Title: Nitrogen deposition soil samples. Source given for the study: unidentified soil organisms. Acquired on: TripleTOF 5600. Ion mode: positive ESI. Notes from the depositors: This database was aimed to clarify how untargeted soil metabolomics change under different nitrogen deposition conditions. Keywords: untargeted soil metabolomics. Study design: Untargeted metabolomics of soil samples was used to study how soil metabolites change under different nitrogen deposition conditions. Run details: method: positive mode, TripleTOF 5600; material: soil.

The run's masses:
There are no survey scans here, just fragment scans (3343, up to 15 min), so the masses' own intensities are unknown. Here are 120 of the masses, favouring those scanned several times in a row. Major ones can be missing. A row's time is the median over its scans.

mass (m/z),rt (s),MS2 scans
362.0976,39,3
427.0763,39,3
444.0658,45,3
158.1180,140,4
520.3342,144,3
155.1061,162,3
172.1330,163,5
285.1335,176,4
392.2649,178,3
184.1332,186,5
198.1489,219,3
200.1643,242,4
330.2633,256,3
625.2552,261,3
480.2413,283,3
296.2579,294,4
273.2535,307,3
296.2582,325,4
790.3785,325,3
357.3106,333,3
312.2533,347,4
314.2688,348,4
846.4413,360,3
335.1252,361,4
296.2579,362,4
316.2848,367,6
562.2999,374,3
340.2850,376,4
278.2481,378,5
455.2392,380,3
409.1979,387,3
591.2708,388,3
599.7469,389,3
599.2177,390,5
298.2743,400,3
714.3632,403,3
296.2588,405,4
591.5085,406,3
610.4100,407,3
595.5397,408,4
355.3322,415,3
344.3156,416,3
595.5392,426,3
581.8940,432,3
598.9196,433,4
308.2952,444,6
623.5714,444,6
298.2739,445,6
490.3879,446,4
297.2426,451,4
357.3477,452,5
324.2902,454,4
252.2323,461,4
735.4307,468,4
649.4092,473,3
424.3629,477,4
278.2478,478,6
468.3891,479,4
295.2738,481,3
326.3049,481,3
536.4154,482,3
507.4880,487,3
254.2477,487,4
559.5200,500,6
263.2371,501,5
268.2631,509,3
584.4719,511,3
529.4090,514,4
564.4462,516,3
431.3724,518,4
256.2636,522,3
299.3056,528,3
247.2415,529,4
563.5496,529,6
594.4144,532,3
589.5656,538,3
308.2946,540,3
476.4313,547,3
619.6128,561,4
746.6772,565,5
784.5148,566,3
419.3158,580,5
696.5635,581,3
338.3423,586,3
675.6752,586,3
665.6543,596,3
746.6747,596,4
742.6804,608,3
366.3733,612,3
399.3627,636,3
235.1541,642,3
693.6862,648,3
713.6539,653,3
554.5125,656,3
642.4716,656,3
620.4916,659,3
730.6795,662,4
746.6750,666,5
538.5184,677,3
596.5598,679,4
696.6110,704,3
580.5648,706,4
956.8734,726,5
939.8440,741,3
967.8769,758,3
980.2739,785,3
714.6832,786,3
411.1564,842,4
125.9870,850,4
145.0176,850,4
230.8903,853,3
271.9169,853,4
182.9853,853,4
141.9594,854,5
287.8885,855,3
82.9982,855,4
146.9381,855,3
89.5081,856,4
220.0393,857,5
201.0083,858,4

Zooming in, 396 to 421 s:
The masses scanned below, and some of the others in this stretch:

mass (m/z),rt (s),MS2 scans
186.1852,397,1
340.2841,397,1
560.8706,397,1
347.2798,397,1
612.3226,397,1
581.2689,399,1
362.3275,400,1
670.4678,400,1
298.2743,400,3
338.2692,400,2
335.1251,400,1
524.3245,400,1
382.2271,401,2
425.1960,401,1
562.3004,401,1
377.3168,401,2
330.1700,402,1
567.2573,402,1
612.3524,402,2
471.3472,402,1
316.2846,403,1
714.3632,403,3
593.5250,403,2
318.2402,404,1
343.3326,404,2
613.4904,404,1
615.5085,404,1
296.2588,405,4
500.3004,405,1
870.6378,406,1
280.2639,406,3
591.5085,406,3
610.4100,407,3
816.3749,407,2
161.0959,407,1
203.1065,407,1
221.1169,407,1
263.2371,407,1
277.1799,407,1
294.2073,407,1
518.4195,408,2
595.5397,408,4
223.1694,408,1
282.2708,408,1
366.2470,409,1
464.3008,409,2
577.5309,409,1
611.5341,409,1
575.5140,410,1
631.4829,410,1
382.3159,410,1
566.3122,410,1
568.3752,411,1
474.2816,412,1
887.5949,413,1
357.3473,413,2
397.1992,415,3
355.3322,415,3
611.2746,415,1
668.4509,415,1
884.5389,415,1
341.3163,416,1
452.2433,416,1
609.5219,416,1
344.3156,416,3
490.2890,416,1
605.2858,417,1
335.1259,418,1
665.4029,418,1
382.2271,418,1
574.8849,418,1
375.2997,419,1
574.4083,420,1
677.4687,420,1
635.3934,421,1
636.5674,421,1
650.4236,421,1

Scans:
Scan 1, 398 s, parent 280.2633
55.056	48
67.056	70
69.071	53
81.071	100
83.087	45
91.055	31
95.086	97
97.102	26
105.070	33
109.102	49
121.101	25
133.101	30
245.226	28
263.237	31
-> Ion formula C18H34NO+; adduct and structure open. Likely class: Fatty Acyls.
Annotated peaks:
  81.071 = C6H9+
  83.087 = C6H11+
  91.055 = C7H7+
  95.086 = C7H11+
  97.102 = C7H13+
  105.070 = C8H9+
  109.102 = C8H13+
  121.101 = C9H13+
  133.101 = C10H13+
  245.226 = C18H29+ loss of H2O + NH3
  263.237 = C18H31O+ loss of NH3

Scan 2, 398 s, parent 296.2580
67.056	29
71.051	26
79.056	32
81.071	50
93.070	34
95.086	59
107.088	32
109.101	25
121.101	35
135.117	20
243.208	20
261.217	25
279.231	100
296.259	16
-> Ion formula C18H34NO2+; adduct and structure open.
Annotated peaks:
  81.071 = C6H9+
  93.070 = C7H9+
  95.086 = C7H11+
  109.101 = C8H13+
  121.101 = C9H13+
  135.117 = C10H15+
  279.231 = C18H31O2+ loss of NH3
  296.259 = C18H34NO2+ (precursor)

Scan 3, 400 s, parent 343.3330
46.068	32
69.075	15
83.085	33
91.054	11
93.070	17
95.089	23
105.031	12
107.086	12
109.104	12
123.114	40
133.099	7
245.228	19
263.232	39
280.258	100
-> By mass alone: 107.086 C8H11+, 93.070 C7H9+, 91.054 C7H7+, 83.085 C6H11+.

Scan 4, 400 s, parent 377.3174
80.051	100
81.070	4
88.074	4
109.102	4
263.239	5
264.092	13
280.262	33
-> Ion formula C23H41N2O2+; adduct and structure open. A better scan would help confirm this. Some main peaks are unassigned, so the spectrum may be mixed.

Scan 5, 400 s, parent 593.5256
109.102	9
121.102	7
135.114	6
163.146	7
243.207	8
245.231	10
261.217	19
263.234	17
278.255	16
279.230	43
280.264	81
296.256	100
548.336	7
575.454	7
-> By mass alone: 121.102 C9H13+, 109.102 C8H13+.

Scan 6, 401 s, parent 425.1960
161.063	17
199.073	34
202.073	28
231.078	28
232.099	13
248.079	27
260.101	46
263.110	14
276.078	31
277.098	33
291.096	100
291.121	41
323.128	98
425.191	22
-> Ion formula C25H29O6+; adduct and structure open. A better scan would help confirm this. Some main peaks are unassigned, so the spectrum may be mixed.

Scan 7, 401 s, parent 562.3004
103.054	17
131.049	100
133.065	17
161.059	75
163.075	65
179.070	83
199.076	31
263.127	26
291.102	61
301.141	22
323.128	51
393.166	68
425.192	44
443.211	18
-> [M+NH4]+ of C30H40O9; a weak lead is COc1cc(C(O)C(COC(=O)CC(C)C)Oc2ccc(C=CCOC(=O)CC(C)C)cc2OC)ccc1O or something close to it.
Annotated peaks:
  103.054 = C8H7+
  131.049 = C9H7O+
  133.065 = C9H9O+
  161.059 = C10H9O2+
  163.075 = C10H11O2+
  179.070 = C10H11O3+
  199.076 = C13H11O2+
  263.127 = C15H19O4+
  291.102 = C19H15O3+
  443.211 = C28H29NO4+•
Ranked candidates for C30H40O9 [M+NH4]+:
  COc1cc(C(O)C(COC(=O)CC(C)C)Oc2ccc(C=CCOC(=O)CC(C)C)cc2OC)ccc1O: 41%
  something else: 59%

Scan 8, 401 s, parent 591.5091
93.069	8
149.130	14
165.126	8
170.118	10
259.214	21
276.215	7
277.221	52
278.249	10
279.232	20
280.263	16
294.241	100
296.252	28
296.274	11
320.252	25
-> Best ion formula, uncertain: C36H67N2O4+. This ion alone may not settle the call.

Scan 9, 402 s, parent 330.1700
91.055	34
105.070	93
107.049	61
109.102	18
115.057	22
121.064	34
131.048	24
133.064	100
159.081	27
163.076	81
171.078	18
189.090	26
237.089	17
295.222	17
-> [M+NH4]+ of C19H20O4; a weak lead is c1cc(OCC2CO2)ccc1Cc1ccc(OCC2CO2)cc1 or something close to it. Likely class: Benzene and substituted derivatives.
Annotated peaks:
  91.055 = C7H7+
  105.070 = C8H9+
  107.049 = C7H7O+
  109.102 = C8H13+
  121.064 = C8H9O+
  131.048 = C9H7O+
  133.064 = C9H9O+
  159.081 = C11H11O+
  163.076 = C10H11O2+
  189.090 = C12H13O2+
Ranked candidates for C19H20O4 [M+NH4]+:
  c1cc(OCC2CO2)ccc1Cc1ccc(OCC2CO2)cc1: 30%
  c1ccc(OCC2CO2)c(Cc2ccccc2OCC2CO2)c1: 12%
  c1ccc(OCC2CO2)c(Cc2ccc(OCC3CO3)cc2)c1: 7%
  something else: 51%

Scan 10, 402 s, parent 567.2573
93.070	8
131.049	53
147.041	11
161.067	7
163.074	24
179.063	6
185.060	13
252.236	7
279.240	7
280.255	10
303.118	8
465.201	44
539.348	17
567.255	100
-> Appears at about the same time as scan 7, and together they fit one molecule, C30H40O9, as [M+NH4]+ there and [M+Na]+ here. So this ion is probably C30H40NaO9+.

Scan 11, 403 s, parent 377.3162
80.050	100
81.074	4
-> Best ion formula, uncertain: C23H41N2O2+.
Annotated peaks:
  80.050 = C5H6N+

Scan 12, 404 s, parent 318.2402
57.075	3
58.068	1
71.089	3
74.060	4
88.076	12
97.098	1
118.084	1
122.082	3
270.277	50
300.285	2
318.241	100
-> Ion formula C18H33NNaO2+; adduct and structure open. This ion alone may not settle the call.

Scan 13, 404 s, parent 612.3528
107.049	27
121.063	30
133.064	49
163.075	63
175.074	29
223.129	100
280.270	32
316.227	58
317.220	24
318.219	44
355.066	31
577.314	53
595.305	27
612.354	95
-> Losses from the precursor: H2O + NH3 to 577.314.

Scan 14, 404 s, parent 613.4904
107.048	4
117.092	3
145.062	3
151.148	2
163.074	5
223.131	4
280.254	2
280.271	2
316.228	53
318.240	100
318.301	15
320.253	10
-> Best ion formula, uncertain: C36H66N2NaO4+.
Annotated peaks:
  223.131 = C11H20NaO3+
  316.228 = C20H30NO2+
  318.240 = C18H33NNaO2+
  318.301 = C18H40NO3+

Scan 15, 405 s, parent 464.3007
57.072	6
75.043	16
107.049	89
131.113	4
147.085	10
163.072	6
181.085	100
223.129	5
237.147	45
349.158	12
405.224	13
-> Ion formula C26H42NO6+; adduct and structure open. A better scan would help confirm this.

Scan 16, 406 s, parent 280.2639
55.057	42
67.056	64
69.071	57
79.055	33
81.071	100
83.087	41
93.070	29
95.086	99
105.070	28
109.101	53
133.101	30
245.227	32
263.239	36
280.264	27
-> Ion formula C18H34NO+; adduct and structure open. Likely class: Fatty Acyls.
Annotated peaks:
  79.055 = C6H7+
  81.071 = C6H9+
  83.087 = C6H11+
  93.070 = C7H9+
  95.086 = C7H11+
  105.070 = C8H9+
  109.101 = C8H13+
  133.101 = C10H13+
  245.227 = C18H29+ loss of H2O + NH3
  263.239 = C18H31O+ loss of NH3
  280.264 = C18H34NO+ (precursor)

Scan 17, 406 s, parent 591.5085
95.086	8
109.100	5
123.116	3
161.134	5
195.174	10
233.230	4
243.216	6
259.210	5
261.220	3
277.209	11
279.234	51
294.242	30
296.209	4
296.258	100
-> Best ion formula, uncertain: C36H67N2O4+. This ion alone may not settle the call.
Annotated peaks:
  95.086 = C7H11+
  195.174 = C13H23O+
  279.234 = C18H31O2+
  294.242 = C18H32NO2+
  296.258 = C18H34NO2+

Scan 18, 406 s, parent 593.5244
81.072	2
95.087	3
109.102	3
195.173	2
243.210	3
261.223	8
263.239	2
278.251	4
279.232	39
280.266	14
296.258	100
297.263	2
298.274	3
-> Candidate ion formulas, none certain: C36H69N2O4+, score 0.60. Under C36H69N2O4+: assigned ions: 296.258 C18H34NO2+, 279.232 C18H31O2+, 261.223 C18H29O+.

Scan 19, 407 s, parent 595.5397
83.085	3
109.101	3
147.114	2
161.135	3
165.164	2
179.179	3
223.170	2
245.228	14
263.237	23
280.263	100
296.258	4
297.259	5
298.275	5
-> Best ion formula, uncertain: C36H71N2O4+.
Annotated peaks:
  245.228 = C18H29+
  263.237 = C18H31O+
  280.263 = C18H34NO+
  297.259 = C22H33+
  298.275 = C18H36NO2+

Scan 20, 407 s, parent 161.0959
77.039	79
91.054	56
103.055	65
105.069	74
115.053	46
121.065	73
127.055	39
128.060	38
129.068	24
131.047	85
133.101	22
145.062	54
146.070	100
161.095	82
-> Losses from the precursor: CO to 133.101. By mass alone: 133.101 C10H13+, 103.055 C8H7+, 91.054 C7H7+, 77.039 C6H5+. Often a marker: 91.054 (benzyl or tropylium); isomers are possible.

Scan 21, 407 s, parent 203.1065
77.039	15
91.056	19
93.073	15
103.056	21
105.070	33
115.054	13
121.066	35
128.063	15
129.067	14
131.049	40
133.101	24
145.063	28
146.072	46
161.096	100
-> Ion formula C13H15O2+; adduct and structure open.
Annotated peaks:
  77.039 = C6H5+
  105.070 = C8H9+ loss of C5H6O2
  115.054 = C9H7+ loss of C4H8O2
  128.063 = C10H8+•
  131.049 = C9H7O+ loss of C4H8O
  133.101 = C10H13+ loss of C3H2O2
  146.072 = C10H10O+•
  161.096 = C11H13O+ loss of C2H2O

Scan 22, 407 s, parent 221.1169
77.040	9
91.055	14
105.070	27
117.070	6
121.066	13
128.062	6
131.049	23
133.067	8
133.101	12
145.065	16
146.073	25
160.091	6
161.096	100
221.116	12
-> Ion formula C13H17O3+; adduct and structure open.
Annotated peaks:
  77.040 = C6H5+
  91.055 = C7H7+
  105.070 = C8H9+
  117.070 = C9H9+
  121.066 = C8H9O+
  131.049 = C9H7O+ loss of C4H10O2
  133.101 = C10H13+ loss of C3H4O3
  145.065 = C10H9O+ loss of C3H8O2
  146.073 = C10H10O+•
  161.096 = C11H13O+ loss of C2H4O2
  221.116 = C13H17O3+ (precursor)

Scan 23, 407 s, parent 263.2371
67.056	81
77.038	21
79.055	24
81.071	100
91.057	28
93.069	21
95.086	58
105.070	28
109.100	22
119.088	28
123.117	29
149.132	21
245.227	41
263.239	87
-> Ion formula C18H31O+; adduct and structure open. Likely class: Fatty Acyls.
Annotated peaks:
  77.038 = C6H5+
  79.055 = C6H7+
  81.071 = C6H9+
  93.069 = C7H9+
  95.086 = C7H11+
  105.070 = C8H9+
  123.117 = C9H15+
  149.132 = C11H17+
  245.227 = C18H29+ loss of H2O
  263.239 = C18H31O+ (precursor)

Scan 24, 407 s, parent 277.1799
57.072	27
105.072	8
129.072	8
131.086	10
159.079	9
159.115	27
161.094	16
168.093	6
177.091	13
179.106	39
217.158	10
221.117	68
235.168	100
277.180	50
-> C17H25O3+; most likely C17H24O3 as [M+H]+. No structure assigned.
Annotated peaks:
  131.086 = C10H11+
  177.091 = C11H13O2+
  179.106 = C11H15O2+ loss of C6H10O
  217.158 = C15H21O+ loss of C2H4O2
  221.117 = C13H17O3+ loss of C4H8
  235.168 = C15H23O2+ loss of C2H2O
  277.180 = C17H25O3+ (precursor)

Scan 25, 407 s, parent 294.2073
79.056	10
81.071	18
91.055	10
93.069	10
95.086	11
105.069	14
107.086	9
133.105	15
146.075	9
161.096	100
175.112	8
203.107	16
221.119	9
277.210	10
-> Comes out with scan 24, and together they fit one molecule, C17H24O3, as [M+H]+ there and [M+NH4]+ here. That would make the ion C17H28NO3+.
Annotated peaks:
  91.055 = C7H7+
  93.069 = C7H9+
  95.086 = C7H11+
  105.069 = C8H9+
  107.086 = C8H11+
  161.096 = C11H13O+
  175.112 = C12H15O+
  221.119 = C13H17O3+ loss of C4H11N

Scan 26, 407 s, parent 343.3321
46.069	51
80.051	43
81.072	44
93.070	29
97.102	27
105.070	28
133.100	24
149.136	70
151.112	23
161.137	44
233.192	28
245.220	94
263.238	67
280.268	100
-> By mass alone: 105.070 C8H9+, 97.102 C7H13+, 93.070 C7H9+.

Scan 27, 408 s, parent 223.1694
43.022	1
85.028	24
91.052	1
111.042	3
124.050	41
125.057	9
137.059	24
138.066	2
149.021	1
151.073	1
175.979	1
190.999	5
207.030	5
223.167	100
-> By mass alone: 85.028 C4H5O2+.

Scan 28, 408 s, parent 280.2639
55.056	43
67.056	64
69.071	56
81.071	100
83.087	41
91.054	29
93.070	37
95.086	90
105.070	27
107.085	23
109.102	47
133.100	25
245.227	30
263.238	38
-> Ion formula C18H34NO+; adduct and structure open. Likely class: Fatty Acyls.
Annotated peaks:
  81.071 = C6H9+
  83.087 = C6H11+
  91.054 = C7H7+
  93.070 = C7H9+
  95.086 = C7H11+
  105.070 = C8H9+
  107.085 = C8H11+
  109.102 = C8H13+
  133.100 = C10H13+
  245.227 = C18H29+ loss of H2O + NH3
  263.238 = C18H31O+ loss of NH3

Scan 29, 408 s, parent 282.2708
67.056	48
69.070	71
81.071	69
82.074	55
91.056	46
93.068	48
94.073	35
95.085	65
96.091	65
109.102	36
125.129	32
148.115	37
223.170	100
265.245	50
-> Losses from the precursor: NH3 to 265.245. By mass alone: 69.070 C5H9+.

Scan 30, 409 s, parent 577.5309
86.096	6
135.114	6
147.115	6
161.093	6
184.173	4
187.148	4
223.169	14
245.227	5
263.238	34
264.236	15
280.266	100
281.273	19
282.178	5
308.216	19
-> Best ion formula, uncertain: C36H69N2O3+. This ion alone may not settle the call.

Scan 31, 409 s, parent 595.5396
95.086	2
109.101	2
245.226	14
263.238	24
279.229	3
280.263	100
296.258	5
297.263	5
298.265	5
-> Best ion formula, uncertain: C36H71N2O4+.
Annotated peaks:
  245.226 = C18H29+
  263.238 = C18H31O+
  280.263 = C18H34NO+
  296.258 = C18H34NO2+

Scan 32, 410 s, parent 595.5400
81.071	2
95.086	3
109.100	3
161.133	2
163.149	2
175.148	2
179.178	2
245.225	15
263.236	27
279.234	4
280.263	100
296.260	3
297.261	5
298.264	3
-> Best ion formula, uncertain: C36H71N2O4+.
Annotated peaks:
  245.225 = C18H29+
  263.236 = C18H31O+
  280.263 = C18H34NO+

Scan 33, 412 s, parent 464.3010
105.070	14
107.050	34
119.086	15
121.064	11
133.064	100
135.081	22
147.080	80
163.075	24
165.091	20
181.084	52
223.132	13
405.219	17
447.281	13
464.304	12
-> Ion formula C26H42NO6+; adduct and structure open.
Annotated peaks:
  105.070 = C8H9+
  107.050 = C7H7O+
  119.086 = C9H11+
  121.064 = C8H9O+
  135.081 = C9H11O+
  147.080 = C10H11O+
  163.075 = C10H11O2+
  165.091 = C10H13O2+
  223.132 = C13H19O3+
  464.304 = C26H42NO6+ (precursor)

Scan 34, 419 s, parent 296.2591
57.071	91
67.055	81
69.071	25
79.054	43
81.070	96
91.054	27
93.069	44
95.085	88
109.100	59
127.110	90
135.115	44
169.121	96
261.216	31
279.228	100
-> Ion formula C18H34NO2+; adduct and structure open.

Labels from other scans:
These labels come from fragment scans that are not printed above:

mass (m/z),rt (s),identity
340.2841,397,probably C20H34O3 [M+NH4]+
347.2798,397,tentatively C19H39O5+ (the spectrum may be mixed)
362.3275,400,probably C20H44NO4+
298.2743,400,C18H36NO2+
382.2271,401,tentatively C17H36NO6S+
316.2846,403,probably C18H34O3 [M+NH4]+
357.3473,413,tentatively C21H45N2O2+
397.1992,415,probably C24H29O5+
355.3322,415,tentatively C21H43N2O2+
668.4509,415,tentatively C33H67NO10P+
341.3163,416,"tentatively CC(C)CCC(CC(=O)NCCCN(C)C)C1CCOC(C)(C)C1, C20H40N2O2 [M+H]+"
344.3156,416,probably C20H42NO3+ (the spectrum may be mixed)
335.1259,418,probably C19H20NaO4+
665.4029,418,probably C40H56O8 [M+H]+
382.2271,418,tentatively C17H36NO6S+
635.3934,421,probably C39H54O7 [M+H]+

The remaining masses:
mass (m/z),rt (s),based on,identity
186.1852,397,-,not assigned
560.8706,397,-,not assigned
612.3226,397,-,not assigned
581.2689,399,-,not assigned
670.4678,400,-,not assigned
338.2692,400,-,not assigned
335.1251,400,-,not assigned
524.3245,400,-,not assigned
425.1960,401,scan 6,probably C25H29O6+ (the spectrum may be mixed)
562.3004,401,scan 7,"tentatively COc1cc(C(O)C(COC(=O)CC(C)C)Oc2ccc(C=CCOC(=O)CC(C)C)cc2OC)ccc1O or an isomer, C30H40O9 [M+NH4]+"
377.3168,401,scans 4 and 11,probably C23H41N2O2+ (the spectrum may be mixed)
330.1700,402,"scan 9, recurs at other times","tentatively c1cc(OCC2CO2)ccc1Cc1ccc(OCC2CO2)cc1 or an isomer, C19H20O4 [M+NH4]+, usually a lab contaminant (perhaps background, or a peak's tail)"
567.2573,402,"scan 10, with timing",probably [M+Na]+ of the molecule that gives 562.3004 (C30H40O9)
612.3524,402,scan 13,not assigned
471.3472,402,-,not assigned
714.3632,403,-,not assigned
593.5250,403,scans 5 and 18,not assigned
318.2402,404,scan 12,probably C18H33NNaO2+
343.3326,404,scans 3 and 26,not assigned
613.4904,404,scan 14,tentatively C36H66N2NaO4+
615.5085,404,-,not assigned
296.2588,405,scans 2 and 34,C18H34NO2+
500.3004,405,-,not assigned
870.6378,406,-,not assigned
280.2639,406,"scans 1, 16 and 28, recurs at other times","C18H34NO+ (perhaps background, or a peak's tail)"
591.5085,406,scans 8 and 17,tentatively C36H67N2O4+
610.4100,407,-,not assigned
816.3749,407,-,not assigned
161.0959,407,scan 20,not assigned
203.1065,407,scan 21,C13H15O2+
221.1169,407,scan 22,C13H17O3+
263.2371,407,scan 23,C18H31O+
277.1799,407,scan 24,probably C17H24O3 [M+H]+
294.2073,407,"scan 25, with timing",probably [M+NH4]+ of the molecule that gives 277.1799 (C17H24O3)
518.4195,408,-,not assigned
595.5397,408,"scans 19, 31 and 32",tentatively C36H71N2O4+
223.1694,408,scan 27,not assigned
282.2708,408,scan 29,not assigned
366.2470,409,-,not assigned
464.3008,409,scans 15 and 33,probably C26H42NO6+
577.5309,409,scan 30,tentatively C36H69N2O3+
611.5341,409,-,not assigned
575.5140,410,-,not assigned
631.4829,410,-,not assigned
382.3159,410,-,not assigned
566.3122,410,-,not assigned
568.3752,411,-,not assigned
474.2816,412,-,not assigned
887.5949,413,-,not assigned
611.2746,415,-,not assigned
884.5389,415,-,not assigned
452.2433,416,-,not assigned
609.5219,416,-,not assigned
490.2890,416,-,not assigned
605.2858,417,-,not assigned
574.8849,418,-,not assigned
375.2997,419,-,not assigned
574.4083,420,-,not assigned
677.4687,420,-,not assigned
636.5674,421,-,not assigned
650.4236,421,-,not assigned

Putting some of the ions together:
- At 401 s, 2 masses probably come from one molecule, tentatively COc1cc(C(O)C(COC(=O)CC(C)C)Oc2ccc(C=CCOC(=O)CC(C)C)cc2OC)ccc1O or an isomer (C30H40O9): 562.3004 [M+NH4]+ and 567.2573 [M+Na]+.
- At 407 s, 2 masses probably come from one molecule, C17H24O3: 277.1799 [M+H]+ and 294.2073 [M+NH4]+.